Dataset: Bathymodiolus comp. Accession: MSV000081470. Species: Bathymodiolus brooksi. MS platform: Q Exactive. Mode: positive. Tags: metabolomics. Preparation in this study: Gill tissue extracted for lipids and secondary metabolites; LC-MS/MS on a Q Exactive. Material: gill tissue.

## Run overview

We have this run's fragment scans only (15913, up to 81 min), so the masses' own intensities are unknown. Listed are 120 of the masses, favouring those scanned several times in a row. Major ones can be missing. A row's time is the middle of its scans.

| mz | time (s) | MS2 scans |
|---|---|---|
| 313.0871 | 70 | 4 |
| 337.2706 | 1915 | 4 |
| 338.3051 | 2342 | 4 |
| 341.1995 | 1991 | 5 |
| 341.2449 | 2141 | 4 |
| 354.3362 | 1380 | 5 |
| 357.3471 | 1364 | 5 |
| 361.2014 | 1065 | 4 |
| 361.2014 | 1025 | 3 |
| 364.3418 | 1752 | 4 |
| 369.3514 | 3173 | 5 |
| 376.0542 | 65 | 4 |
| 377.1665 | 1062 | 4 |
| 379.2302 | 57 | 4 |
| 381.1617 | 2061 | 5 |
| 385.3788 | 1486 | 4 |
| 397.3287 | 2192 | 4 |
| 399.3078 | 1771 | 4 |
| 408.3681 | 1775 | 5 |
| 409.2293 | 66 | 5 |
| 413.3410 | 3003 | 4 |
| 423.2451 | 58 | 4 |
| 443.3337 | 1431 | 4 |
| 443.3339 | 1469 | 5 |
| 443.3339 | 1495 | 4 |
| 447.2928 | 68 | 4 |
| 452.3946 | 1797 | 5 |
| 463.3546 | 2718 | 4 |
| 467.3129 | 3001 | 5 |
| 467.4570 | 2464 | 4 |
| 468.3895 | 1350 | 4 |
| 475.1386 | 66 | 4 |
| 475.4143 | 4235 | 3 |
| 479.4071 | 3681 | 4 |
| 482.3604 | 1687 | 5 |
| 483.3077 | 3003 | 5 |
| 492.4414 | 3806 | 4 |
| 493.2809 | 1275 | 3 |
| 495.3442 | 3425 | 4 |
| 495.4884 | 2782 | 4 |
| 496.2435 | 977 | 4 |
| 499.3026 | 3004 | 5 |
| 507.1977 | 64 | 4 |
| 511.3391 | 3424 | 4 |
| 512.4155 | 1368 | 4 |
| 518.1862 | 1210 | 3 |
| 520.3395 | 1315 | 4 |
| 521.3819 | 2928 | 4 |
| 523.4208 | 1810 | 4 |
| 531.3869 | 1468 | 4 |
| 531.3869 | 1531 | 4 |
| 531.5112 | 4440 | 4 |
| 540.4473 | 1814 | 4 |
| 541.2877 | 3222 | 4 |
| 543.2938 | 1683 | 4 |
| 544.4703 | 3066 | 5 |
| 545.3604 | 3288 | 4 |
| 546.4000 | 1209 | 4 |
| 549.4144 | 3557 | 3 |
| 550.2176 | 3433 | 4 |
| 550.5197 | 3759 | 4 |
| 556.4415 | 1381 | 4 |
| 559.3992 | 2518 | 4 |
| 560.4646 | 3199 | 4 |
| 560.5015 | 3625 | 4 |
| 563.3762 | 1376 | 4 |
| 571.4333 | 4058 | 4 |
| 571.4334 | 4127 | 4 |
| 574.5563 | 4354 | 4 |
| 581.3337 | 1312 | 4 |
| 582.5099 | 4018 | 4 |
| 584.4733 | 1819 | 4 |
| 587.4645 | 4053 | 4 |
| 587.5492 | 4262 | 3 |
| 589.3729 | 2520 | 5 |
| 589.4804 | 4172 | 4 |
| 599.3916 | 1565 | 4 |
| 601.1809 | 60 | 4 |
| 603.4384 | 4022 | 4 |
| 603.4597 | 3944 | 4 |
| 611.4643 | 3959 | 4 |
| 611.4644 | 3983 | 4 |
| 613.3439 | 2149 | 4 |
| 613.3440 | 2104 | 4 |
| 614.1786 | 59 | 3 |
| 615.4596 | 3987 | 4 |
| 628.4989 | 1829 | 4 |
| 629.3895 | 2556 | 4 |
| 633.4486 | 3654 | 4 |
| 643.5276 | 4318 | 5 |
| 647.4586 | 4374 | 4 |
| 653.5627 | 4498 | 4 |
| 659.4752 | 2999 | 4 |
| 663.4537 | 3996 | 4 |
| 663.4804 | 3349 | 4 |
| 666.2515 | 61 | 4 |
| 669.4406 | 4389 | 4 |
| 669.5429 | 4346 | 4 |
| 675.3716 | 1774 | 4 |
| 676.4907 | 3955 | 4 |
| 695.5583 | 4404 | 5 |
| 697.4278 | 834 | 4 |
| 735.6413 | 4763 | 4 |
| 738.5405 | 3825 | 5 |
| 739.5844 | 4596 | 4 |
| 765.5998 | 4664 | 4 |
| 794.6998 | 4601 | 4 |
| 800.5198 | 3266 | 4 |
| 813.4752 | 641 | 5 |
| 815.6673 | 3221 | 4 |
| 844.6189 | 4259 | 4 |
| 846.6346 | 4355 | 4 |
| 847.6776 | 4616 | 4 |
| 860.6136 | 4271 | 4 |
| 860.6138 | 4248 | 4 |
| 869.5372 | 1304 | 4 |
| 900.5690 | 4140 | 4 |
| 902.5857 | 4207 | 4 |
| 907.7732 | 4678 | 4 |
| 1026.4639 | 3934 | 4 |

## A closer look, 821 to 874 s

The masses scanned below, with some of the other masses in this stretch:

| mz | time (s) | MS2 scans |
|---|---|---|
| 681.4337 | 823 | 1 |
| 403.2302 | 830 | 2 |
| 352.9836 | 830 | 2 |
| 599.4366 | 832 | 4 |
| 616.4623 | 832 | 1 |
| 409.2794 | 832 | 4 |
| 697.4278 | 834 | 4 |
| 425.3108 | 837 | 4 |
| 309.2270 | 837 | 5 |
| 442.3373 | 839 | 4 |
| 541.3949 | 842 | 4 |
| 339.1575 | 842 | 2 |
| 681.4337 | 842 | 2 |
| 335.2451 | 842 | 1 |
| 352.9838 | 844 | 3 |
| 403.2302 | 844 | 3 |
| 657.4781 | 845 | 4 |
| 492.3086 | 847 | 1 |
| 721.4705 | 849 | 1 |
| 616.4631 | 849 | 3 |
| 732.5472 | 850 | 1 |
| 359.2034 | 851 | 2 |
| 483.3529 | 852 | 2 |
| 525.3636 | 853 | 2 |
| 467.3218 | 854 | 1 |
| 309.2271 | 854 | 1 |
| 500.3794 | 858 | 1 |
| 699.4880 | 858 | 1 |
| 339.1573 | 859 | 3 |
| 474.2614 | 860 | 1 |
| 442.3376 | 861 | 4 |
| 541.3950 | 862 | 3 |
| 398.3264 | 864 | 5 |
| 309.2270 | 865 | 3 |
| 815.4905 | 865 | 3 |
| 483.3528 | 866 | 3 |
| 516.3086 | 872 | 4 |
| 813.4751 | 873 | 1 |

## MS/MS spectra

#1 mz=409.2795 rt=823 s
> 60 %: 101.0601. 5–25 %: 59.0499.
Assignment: Ion formula C20H41O8+; adduct and structure open.
Peak assignments:
  101.0601 C5H9O2+
  59.0499 C3H7O+
Candidates for C20H40O8 [M+H]+, with the chance of each:
  CC(=O)OCC(C)OCC(C)OCC(C)OCC(C)OCC(C)OCC(C)O (in silico) 11%
  CC(=O)OC(C)COC(C)COC(C)COC(C)COC(C)COC(C)CO (in silico) 8%
  none of these 81%

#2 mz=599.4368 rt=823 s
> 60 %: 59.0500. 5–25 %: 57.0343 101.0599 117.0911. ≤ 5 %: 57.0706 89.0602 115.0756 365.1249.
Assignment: [M+H]+ of C30H62O11; a weak lead is CC(O)COC(C)COC(C)COC(C)COC(C)COCC(C)OCC(C)OCC(C)OCC(C)OCC(C)O or something close to it. Class: Organooxygen compounds.
Peak assignments:
  117.0911 C6H13O2+
  101.0599 C5H9O2+
  59.0500 C3H7O+
  57.0343 C3H5O+

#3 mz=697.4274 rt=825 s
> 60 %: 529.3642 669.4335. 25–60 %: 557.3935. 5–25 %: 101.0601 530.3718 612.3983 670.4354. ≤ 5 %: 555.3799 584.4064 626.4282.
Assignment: Neutral losses: CO to 669.4335. Fragments with one fitting formula: 101.0601 C5H9O2+. Formula candidates: C36H61N2O11+, score 0.13. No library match.

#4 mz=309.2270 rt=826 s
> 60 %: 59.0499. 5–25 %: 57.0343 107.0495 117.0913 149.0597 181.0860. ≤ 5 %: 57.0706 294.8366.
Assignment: C15H33O6+; most likely C15H32O6 as [M+H]+. No structure assigned. Class: Organooxygen compounds.
Peak assignments:
  117.0913 C6H13O2+
  107.0495 C7H7O+
  59.0499 C3H7O+
  57.0343 C3H5O+
Candidates for C15H32O6 [M+H]+, with the chance of each:
  PPG (5), CC(O)COC(C)COC(C)COC(C)COC(C)CO 14%
  CC(O)COCC(C)OC(C)COCC(C)OC(C)CO 5%
  none of these 81%

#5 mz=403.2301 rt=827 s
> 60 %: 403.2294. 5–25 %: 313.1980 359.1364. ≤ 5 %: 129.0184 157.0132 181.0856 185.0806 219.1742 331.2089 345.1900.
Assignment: Tentative composition C18H36NaO8+.

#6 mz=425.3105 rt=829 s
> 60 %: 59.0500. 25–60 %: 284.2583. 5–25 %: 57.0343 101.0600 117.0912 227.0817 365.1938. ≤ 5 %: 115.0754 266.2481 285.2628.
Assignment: Likely PPG (7), CC(O)COC(C)COC(C)COC(C)COC(C)COC(C)COC(C)CO or a close isomer (C21H44O8, [M+H]+). Class: Organooxygen compounds.
Peak assignments:
  117.0912 C6H13O2+
  101.0600 C5H9O2+
  59.0500 C3H7O+
  57.0343 C3H5O+
Candidates for C21H44O8 [M+H]+, with the chance of each:
  PPG (7), CC(O)COC(C)COC(C)COC(C)COC(C)COC(C)COC(C)CO 49%
  OCCCOCCCOCCCOCCCOCCCOCCCOCCCO 3%
  none of these 48%

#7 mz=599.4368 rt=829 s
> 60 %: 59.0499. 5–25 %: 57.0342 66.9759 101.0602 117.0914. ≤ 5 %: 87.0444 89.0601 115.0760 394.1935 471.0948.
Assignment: [M+H]+ of C30H62O11; a weak lead is CC(O)COC(C)COC(C)COC(C)COC(C)COCC(C)OCC(C)OCC(C)OCC(C)OCC(C)O or something close to it. Class: Organooxygen compounds.
Peak assignments:
  117.0914 C6H13O2+
  101.0602 C5H9O2+
  59.0499 C3H7O+
  57.0342 C3H5O+

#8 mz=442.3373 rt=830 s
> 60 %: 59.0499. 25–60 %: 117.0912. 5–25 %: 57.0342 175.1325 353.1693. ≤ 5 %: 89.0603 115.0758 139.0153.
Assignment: Likely PPG (7), CC(O)COC(C)COC(C)COC(C)COC(C)COC(C)COC(C)CO (C21H44O8, [M+NH4]+). Class: Organooxygen compounds.
Peak assignments:
  175.1325 C9H19O3+
  117.0912 C6H13O2+
  115.0758 C6H11O2+
  59.0499 C3H7O+
  57.0342 C3H5O+
Candidates for C21H44O8 [M+NH4]+, with the chance of each:
  PPG (7), CC(O)COC(C)COC(C)COC(C)COC(C)COC(C)COC(C)CO 84%
  CC(O)COCC(C)OCC(C)OCC(C)OCC(C)OCC(C)OCC(C)O 3%
  none of these 13%

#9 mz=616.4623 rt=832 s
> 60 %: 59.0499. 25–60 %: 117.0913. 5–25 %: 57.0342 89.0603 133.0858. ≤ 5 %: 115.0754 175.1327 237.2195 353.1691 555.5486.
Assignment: Tentatively PPG (10), CC(O)COC(C)COC(C)COC(C)COC(C)COC(C)COC(C)COC(C)COC(C)COC(C)CO (C30H62O11, [M+NH4]+). Class: Organooxygen compounds.
Peak assignments:
  133.0858 C6H13O3+
  117.0913 C6H13O2+
  89.0603 C4H9O2+
  59.0499 C3H7O+
  57.0342 C3H5O+
Candidates for C30H62O11 [M+NH4]+, with the chance of each:
  PPG (10), CC(O)COC(C)COC(C)COC(C)COC(C)COC(C)COC(C)COC(C)COC(C)COC(C)CO 57%
  CC(O)COC(C)COC(C)COC(C)COC(C)COCC(C)OCC(C)OCC(C)OCC(C)OCC(C)O 6%
  none of these 37%

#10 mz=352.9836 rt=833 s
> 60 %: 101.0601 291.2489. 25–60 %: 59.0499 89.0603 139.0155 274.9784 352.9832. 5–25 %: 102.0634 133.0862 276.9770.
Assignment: Fragments with one fitting formula: 133.0862 C6H13O3+, 101.0601 C5H9O2+, 89.0603 C4H9O2+. No confident formula. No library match.

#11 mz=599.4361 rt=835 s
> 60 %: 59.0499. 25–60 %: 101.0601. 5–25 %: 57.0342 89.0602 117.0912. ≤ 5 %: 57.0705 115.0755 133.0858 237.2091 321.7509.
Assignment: [M+H]+ of C30H62O11; a weak lead is CC(O)COC(C)COC(C)COC(C)COC(C)COCC(C)OCC(C)OCC(C)OCC(C)OCC(C)O or something close to it. Class: Organooxygen compounds.
Peak assignments:
  117.0912 C6H13O2+
  115.0755 C6H11O2+
  101.0601 C5H9O2+
  89.0602 C4H9O2+
  59.0499 C3H7O+
  57.0342 C3H5O+

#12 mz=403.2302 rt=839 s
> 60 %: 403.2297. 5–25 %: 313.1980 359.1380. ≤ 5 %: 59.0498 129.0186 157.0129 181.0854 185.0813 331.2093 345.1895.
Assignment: Tentative composition C18H36NaO8+.
Peak assignments:
  403.2297 C18H36NaO8+ precursor
  345.1895 C15H30NaO7+ loss of C3H6O
  331.2093 C15H32NaO6+ loss of C3H4O2
  185.0813 C9H13O4+
  157.0129 C6H5O5+
  129.0186 C5H5O4+
  59.0498 C3H7O+
Candidates for C18H36O8 [M+Na]+, with the chance of each:
  CC(O)COC(C)COC(C)COC(C)COC(C)COC(C)C(=O)O (in silico) 6%
  CC(O)COC(C)COC(C)COC(C)COC(C)COCCC(=O)O 6%
  none of these 88%

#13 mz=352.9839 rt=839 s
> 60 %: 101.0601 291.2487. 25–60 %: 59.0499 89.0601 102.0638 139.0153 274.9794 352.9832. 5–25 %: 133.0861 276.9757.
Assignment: Fragments with one fitting formula: 133.0861 C6H13O3+, 101.0601 C5H9O2+, 89.0601 C4H9O2+. No confident formula. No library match.

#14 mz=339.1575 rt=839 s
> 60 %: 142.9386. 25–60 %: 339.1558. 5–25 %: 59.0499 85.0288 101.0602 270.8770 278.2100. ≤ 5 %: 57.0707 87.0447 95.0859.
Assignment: Fragments with one fitting formula: 101.0602 C5H9O2+, 85.0288 C4H5O2+. No confident formula. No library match.

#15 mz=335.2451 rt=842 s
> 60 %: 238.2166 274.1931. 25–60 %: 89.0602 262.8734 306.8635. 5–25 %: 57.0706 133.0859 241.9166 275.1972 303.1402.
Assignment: Fragments with one fitting formula: 133.0859 C6H13O3+, 89.0602 C4H9O2+. No confident formula. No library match.

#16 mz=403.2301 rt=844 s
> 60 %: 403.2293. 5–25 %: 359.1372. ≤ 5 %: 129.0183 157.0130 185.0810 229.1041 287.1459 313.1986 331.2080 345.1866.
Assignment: Fragments with one fitting formula: 129.0183 C5H5O4+. No confident formula. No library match.

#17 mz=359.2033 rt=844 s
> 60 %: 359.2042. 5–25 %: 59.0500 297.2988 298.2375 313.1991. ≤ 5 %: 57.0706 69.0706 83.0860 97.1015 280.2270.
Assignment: Neutral losses: CH2O2 to 313.1991. Fragments with one fitting formula: 97.1015 C7H13+, 83.0860 C6H11+. No confident formula. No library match.

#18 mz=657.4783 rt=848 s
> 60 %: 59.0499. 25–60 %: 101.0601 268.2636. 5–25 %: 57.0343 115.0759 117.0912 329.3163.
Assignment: C33H68O12, seen as [M+H]+; assigned to PPG (11), CC(O)COC(C)COC(C)COC(C)COC(C)COC(C)COC(C)COC(C)COC(C)COC(C)COC(C)CO. Class: Organooxygen compounds.
Peak assignments:
  117.0912 C6H13O2+
  115.0759 C6H11O2+
  101.0601 C5H9O2+
  59.0499 C3H7O+
  57.0343 C3H5O+
Candidates for C33H68O12 [M+H]+, with the chance of each:
  PPG (11), CC(O)COC(C)COC(C)COC(C)COC(C)COC(C)COC(C)COC(C)COC(C)COC(C)COC(C)CO 92%
  none of these 8%

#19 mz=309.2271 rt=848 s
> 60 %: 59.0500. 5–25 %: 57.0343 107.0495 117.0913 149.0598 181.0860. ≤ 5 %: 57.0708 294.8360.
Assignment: C15H33O6+; most likely C15H32O6 as [M+H]+. No structure assigned. Class: Organooxygen compounds.
Peak assignments:
  117.0913 C6H13O2+
  107.0495 C7H7O+
  59.0500 C3H7O+
  57.0343 C3H5O+
Candidates for C15H32O6 [M+H]+, with the chance of each:
  PPG (5), CC(O)COC(C)COC(C)COC(C)COC(C)CO 14%
  CC(O)COCC(C)OC(C)COCC(C)OC(C)CO 5%
  none of these 81%

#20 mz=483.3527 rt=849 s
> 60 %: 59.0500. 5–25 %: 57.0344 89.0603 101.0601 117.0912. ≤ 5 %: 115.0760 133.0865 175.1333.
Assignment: Putatively PPG (8) (C24H50O9, [M+H]+): CC(O)COC(C)COC(C)COC(C)COC(C)COC(C)COC(C)COC(C)CO. (Organooxygen compounds).
Peak assignments:
  175.1333 C9H19O3+
  117.0912 C6H13O2+
  115.0760 C6H11O2+
  59.0500 C3H7O+
  57.0344 C3H5O+

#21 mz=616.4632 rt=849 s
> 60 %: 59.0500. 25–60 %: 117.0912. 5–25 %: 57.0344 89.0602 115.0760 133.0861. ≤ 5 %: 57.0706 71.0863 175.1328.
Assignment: PPG (10), CC(O)COC(C)COC(C)COC(C)COC(C)COC(C)COC(C)COC(C)COC(C)COC(C)CO or a close isomer (C30H62O11, [M+NH4]+). Class: Organooxygen compounds.
Peak assignments:
  133.0861 C6H13O3+
  117.0912 C6H13O2+
  115.0760 C6H11O2+
  89.0602 C4H9O2+
  59.0500 C3H7O+
  57.0344 C3H5O+
Candidates for C30H62O11 [M+NH4]+, with the chance of each:
  PPG (10), CC(O)COC(C)COC(C)COC(C)COC(C)COC(C)COC(C)COC(C)COC(C)COC(C)CO 34%
  none of these 66%

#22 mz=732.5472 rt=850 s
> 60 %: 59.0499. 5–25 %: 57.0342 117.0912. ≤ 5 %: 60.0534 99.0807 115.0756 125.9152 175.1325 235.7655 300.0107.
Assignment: C36H74O13, seen as [M+NH4]+; assigned to PPG (12), CC(O)COC(C)COC(C)COC(C)COC(C)COC(C)COC(C)COC(C)COC(C)COC(C)COC(C)COC(C)CO. Class: Organooxygen compounds.
Peak assignments:
  117.0912 C6H13O2+
  59.0499 C3H7O+
  57.0342 C3H5O+
Candidates for C36H74O13 [M+NH4]+, with the chance of each:
  PPG (12), CC(O)COC(C)COC(C)COC(C)COC(C)COC(C)COC(C)COC(C)COC(C)COC(C)COC(C)COC(C)CO 95%
  none of these 5%

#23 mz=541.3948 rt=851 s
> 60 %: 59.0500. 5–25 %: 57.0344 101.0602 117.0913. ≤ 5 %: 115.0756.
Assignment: Level 2: PPG (9) | C27H56O10 | [M+H]+ | CC(O)COC(C)COC(C)COC(C)COC(C)COC(C)COC(C)COC(C)COC(C)CO No standard was run, so an isomer is possible. (Organic oxygen compounds > Organooxygen compounds).
Peak assignments:
  117.0913 C6H13O2+
  115.0756 C6H11O2+
  59.0500 C3H7O+
  57.0344 C3H5O+

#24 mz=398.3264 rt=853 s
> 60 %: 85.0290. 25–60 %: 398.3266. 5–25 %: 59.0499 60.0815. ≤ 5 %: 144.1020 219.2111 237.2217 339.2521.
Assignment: Lipid: CAR 16:1 (C23H43NO4, [M+H]+). The chain is known only by its carbons and double bonds.
Peak assignments:
  398.3266 C23H44NO4+ precursor
  85.0290 C4H5O2+
  60.0815 C3H10N+
  59.0499 C3H7O+

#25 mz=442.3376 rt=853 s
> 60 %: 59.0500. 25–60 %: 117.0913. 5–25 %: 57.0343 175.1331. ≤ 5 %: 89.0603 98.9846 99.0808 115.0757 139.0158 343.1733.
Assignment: PPG (7), CC(O)COC(C)COC(C)COC(C)COC(C)COC(C)COC(C)CO or a close isomer (C21H44O8, [M+NH4]+). Class: Organooxygen compounds.
Peak assignments:
  175.1331 C9H19O3+
  117.0913 C6H13O2+
  59.0500 C3H7O+
  57.0343 C3H5O+
Candidates for C21H44O8 [M+NH4]+, with the chance of each:
  PPG (7), CC(O)COC(C)COC(C)COC(C)COC(C)COC(C)COC(C)CO 34%
  CC(O)COCC(C)OCC(C)OCC(C)OCC(C)OCC(C)OCC(C)O 6%
  none of these 60%

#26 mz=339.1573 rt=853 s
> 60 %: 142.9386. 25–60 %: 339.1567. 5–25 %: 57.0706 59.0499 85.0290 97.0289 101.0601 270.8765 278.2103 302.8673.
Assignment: Fragments with one fitting formula: 101.0601 C5H9O2+, 97.0289 C5H5O2+, 85.0290 C4H5O2+. No confident formula. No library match.

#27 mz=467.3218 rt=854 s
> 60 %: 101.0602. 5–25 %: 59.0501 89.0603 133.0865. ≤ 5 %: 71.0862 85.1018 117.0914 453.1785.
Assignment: Ion formula C23H47O9+; adduct and structure open.
Peak assignments:
  133.0865 C6H13O3+
  117.0914 C6H13O2+
  101.0602 C5H9O2+
  89.0603 C4H9O2+
  85.1018 C6H13+
  59.0501 C3H7O+

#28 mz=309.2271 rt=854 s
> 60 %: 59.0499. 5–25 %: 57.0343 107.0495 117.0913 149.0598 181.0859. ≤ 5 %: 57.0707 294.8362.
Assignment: C15H33O6+; most likely C15H32O6 as [M+H]+. No structure assigned. Class: Organooxygen compounds.
Peak assignments:
  117.0913 C6H13O2+
  107.0495 C7H7O+
  59.0499 C3H7O+
  57.0343 C3H5O+
Candidates for C15H32O6 [M+H]+, with the chance of each:
  PPG (5), CC(O)COC(C)COC(C)COC(C)COC(C)CO 14%
  CC(O)COCC(C)OC(C)COCC(C)OC(C)CO 5%
  none of these 81%

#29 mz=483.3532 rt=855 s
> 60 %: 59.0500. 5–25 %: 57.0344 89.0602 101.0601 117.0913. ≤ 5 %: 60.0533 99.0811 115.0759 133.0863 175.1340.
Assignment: Neutral formula C24H50O9 ([M+H]+); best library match PPG (8), SMILES CC(O)COC(C)COC(C)COC(C)COC(C)COC(C)COC(C)COC(C)CO. (Organooxygen compounds).
Peak assignments:
  175.1340 C9H19O3+
  117.0913 C6H13O2+
  115.0759 C6H11O2+
  99.0811 C6H11O+
  59.0500 C3H7O+
  57.0344 C3H5O+

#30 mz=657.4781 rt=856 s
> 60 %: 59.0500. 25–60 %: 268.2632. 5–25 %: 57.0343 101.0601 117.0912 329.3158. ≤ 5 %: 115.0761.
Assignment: C33H68O12, seen as [M+H]+; assigned to PPG (11), CC(O)COC(C)COC(C)COC(C)COC(C)COC(C)COC(C)COC(C)COC(C)COC(C)COC(C)CO. Class: Organooxygen compounds.
Peak assignments:
  117.0912 C6H13O2+
  101.0601 C5H9O2+
  59.0500 C3H7O+
  57.0343 C3H5O+
Candidates for C33H68O12 [M+H]+, with the chance of each:
  PPG (11), CC(O)COC(C)COC(C)COC(C)COC(C)COC(C)COC(C)COC(C)COC(C)COC(C)COC(C)CO 92%
  none of these 8%

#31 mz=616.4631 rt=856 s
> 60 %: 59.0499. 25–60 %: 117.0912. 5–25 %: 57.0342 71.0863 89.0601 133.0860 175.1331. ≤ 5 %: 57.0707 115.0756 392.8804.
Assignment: PPG (10), CC(O)COC(C)COC(C)COC(C)COC(C)COC(C)COC(C)COC(C)COC(C)COC(C)CO or a close isomer (C30H62O11, [M+NH4]+). Class: Organooxygen compounds.
Peak assignments:
  175.1331 C9H19O3+
  133.0860 C6H13O3+
  117.0912 C6H13O2+
  89.0601 C4H9O2+
  71.0863 C5H11+
  59.0499 C3H7O+
  57.0342 C3H5O+
Candidates for C30H62O11 [M+NH4]+, with the chance of each:
  PPG (10), CC(O)COC(C)COC(C)COC(C)COC(C)COC(C)COC(C)COC(C)COC(C)COC(C)CO 34%
  none of these 66%

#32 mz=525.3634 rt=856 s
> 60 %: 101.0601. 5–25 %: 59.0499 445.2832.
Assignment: Tentative composition C26H53O10+.
Peak assignments:
  101.0601 C5H9O2+
  59.0499 C3H7O+
Candidates for C26H52O10 [M+H]+, with the chance of each:
  CC(=O)OC(C)COC(C)COC(C)COC(C)COC(C)COC(C)COC(C)COC(C)CO (in silico) 6%
  CC(=O)OCCCOCCCOCCCOCCCOCCCOCCCOCCCOCCCO 3%
  CC(=O)OCC(C)OCC(C)OCC(C)OCC(C)OCC(C)OCC(C)OCC(C)OCC(C)O (in silico) 3%
  none of these 88%

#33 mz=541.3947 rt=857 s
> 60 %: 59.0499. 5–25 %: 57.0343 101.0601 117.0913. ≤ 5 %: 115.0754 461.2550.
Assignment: Level 2: PPG (9) | C27H56O10 | [M+H]+ | CC(O)COC(C)COC(C)COC(C)COC(C)COC(C)COC(C)COC(C)COC(C)CO. Belongs to Organic oxygen compounds / Organooxygen compounds.
Peak assignments:
  117.0913 C6H13O2+
  115.0754 C6H11O2+
  59.0499 C3H7O+
  57.0343 C3H5O+

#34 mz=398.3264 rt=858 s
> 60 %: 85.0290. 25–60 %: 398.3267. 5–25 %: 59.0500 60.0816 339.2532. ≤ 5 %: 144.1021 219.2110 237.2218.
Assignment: Lipid: CAR 16:1 (C23H43NO4, [M+H]+). Double-bond position and branching are not determined.
Peak assignments:
  398.3267 C23H44NO4+ precursor
  339.2532 C20H35O4+ loss of C3H9N
  85.0290 C4H5O2+
  60.0816 C3H10N+
  59.0500 C3H7O+

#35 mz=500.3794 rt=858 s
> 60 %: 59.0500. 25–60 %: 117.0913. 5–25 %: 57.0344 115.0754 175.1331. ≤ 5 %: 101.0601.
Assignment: Likely PPG (8), CC(O)COC(C)COC(C)COC(C)COC(C)COC(C)COC(C)COC(C)CO (C24H50O9, [M+NH4]+). Class: Organooxygen compounds.
Peak assignments:
  175.1331 C9H19O3+
  117.0913 C6H13O2+
  115.0754 C6H11O2+
  59.0500 C3H7O+
  57.0344 C3H5O+
Candidates for C24H50O9 [M+NH4]+, with the chance of each:
  PPG (8), CC(O)COC(C)COC(C)COC(C)COC(C)COC(C)COC(C)COC(C)CO 72%
  CC(O)COC(C)COC(C)COC(C)COCC(C)OCC(C)OCC(C)OCC(C)O 6%
  none of these 22%

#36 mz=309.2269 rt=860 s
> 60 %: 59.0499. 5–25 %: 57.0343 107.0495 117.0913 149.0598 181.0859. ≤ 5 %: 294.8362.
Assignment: C15H33O6+; most likely C15H32O6 as [M+H]+. No structure assigned. Class: Organooxygen compounds.
Peak assignments:
  117.0913 C6H13O2+
  107.0495 C7H7O+
  59.0499 C3H7O+
  57.0343 C3H5O+
Candidates for C15H32O6 [M+H]+, with the chance of each:
  PPG (5), CC(O)COC(C)COC(C)COC(C)COC(C)CO 14%
  CC(O)COCC(C)OC(C)COCC(C)OC(C)CO 5%
  none of these 81%

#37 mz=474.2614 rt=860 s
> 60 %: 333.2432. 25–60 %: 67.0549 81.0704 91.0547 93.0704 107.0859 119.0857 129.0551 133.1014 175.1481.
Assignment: Lipid: LPE 18:4 (C23H40NO7P, [M+H]+).
Peak assignments:
  333.2432 C21H33O3+
  175.1481 C13H19+
  133.1014 C10H13+
  129.0551 C6H9O3+
  119.0857 C9H11+
  107.0859 C8H11+
  93.0704 C7H9+
  91.0547 C7H7+
  81.0704 C6H9+
  67.0549 C5H7+

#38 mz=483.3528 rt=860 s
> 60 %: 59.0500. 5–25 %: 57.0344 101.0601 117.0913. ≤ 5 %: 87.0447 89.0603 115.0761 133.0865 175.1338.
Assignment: [M+H]+, C24H50O9, C(C)(COC(C)COC(C)COC(C)CO)OCC(C)OCC(C)OCC(C)OCC(C)O, PPG (8) [level 2]. Belongs to Organic oxygen compounds > Organooxygen compounds.
Peak assignments:
  175.1338 C9H19O3+
  117.0913 C6H13O2+
  115.0761 C6H11O2+
  59.0500 C3H7O+
  57.0344 C3H5O+

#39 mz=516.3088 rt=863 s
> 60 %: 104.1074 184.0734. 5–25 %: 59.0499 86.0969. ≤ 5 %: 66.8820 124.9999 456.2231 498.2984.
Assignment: [M+H]+ of LPC 18:4, C26H46NO7P (rule-based lipid annotation).
Peak assignments:
  184.0734 C5H15NO4P+
  104.1074 C5H14NO+
  86.0969 C5H12N+
  59.0499 C3H7O+

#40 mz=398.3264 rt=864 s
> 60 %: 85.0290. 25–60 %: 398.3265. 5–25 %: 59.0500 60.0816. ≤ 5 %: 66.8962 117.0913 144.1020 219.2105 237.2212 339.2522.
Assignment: CAR 16:1, C23H43NO4, [M+H]+; acylcarnitine by its class-specific fragments. The chain is known only by its carbons and double bonds.
Peak assignments:
  398.3265 C23H44NO4+ precursor
  85.0290 C4H5O2+
  60.0816 C3H10N+
  59.0500 C3H7O+

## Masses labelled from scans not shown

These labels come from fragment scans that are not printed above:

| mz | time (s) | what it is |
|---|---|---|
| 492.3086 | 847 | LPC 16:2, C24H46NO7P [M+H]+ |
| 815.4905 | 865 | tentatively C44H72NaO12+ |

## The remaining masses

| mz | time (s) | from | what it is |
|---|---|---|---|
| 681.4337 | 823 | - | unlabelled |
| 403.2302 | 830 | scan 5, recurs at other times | tentatively C18H36NaO8+ (perhaps background, or a peak's tail) |
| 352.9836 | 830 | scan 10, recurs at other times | unlabelled (perhaps background, or a peak's tail) |
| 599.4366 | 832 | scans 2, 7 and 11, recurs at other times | tentatively CC(O)COC(C)COC(C)COC(C)COC(C)COCC(C)OCC(C)OCC(C)OCC(C)OCC(C)O or an isomer, C30H62O11 [M+H]+, usually a lab contaminant (perhaps background, or a peak's tail) |
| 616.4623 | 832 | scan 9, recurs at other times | tentatively PPG (10), C30H62O11 [M+NH4]+, usually a lab contaminant (perhaps background, or a peak's tail) |
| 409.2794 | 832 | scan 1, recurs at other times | C20H41O8+ (perhaps background, or a peak's tail) |
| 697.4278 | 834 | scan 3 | unlabelled |
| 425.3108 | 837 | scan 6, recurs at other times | likely PPG (7) or an isomer, C21H44O8 [M+H]+, usually a lab contaminant (perhaps background, or a peak's tail) |
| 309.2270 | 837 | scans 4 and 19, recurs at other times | probably C15H32O6 [M+H]+ (perhaps background, or a peak's tail) |
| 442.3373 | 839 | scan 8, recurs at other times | likely PPG (7), C21H44O8 [M+NH4]+, usually a lab contaminant (perhaps background, or a peak's tail) |
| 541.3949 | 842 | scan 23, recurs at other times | putatively PPG (9), C27H56O10 [M+H]+, usually a lab contaminant (perhaps background, or a peak's tail) |
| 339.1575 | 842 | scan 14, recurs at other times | unlabelled (perhaps background, or a peak's tail) |
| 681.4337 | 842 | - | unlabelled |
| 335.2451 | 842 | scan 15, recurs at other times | unlabelled (perhaps background, or a peak's tail) |
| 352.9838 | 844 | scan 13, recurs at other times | unlabelled (perhaps background, or a peak's tail) |
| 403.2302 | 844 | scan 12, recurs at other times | tentatively C18H36NaO8+ (perhaps background, or a peak's tail) |
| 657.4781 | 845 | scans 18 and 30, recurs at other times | PPG (11), C33H68O12 [M+H]+, usually a lab contaminant (perhaps background, or a peak's tail) |
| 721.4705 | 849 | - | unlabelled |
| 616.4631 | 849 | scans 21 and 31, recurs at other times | PPG (10) or an isomer, C30H62O11 [M+NH4]+, usually a lab contaminant (perhaps background, or a peak's tail) |
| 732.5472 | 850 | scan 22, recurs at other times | PPG (12), C36H74O13 [M+NH4]+, usually a lab contaminant (perhaps background, or a peak's tail) |
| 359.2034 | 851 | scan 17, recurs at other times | unlabelled (perhaps background, or a peak's tail) |
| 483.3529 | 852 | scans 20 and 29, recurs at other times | putatively PPG (8), C24H50O9 [M+H]+, usually a lab contaminant (perhaps background, or a peak's tail) |
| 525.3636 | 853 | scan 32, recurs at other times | tentatively C26H53O10+ (perhaps background, or a peak's tail) |
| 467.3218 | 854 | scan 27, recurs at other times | C23H47O9+ (perhaps background, or a peak's tail) |
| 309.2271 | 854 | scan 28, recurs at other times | probably C15H32O6 [M+H]+ (perhaps background, or a peak's tail) |
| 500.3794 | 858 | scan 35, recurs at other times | likely PPG (8), C24H50O9 [M+NH4]+, usually a lab contaminant (perhaps background, or a peak's tail) |
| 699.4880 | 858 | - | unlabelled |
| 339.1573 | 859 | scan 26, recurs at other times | unlabelled (perhaps background, or a peak's tail) |
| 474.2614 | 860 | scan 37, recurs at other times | LPE 18:4, C23H40NO7P [M+H]+ (perhaps background, or a peak's tail) |
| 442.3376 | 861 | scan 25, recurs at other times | PPG (7) or an isomer, C21H44O8 [M+NH4]+, usually a lab contaminant (perhaps background, or a peak's tail) |
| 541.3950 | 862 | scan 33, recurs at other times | putatively PPG (9), C27H56O10 [M+H]+, usually a lab contaminant (perhaps background, or a peak's tail) |
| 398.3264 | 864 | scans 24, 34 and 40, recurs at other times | CAR 16:1, C23H43NO4 [M+H]+ (perhaps background, or a peak's tail) |
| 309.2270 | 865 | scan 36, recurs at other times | probably C15H32O6 [M+H]+ (perhaps background, or a peak's tail) |
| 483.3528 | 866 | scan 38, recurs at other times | putatively PPG (8), C24H50O9 [M+H]+, usually a lab contaminant (perhaps background, or a peak's tail) |
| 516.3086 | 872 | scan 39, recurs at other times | LPC 18:4, C26H46NO7P [M+H]+ (perhaps background, or a peak's tail) |
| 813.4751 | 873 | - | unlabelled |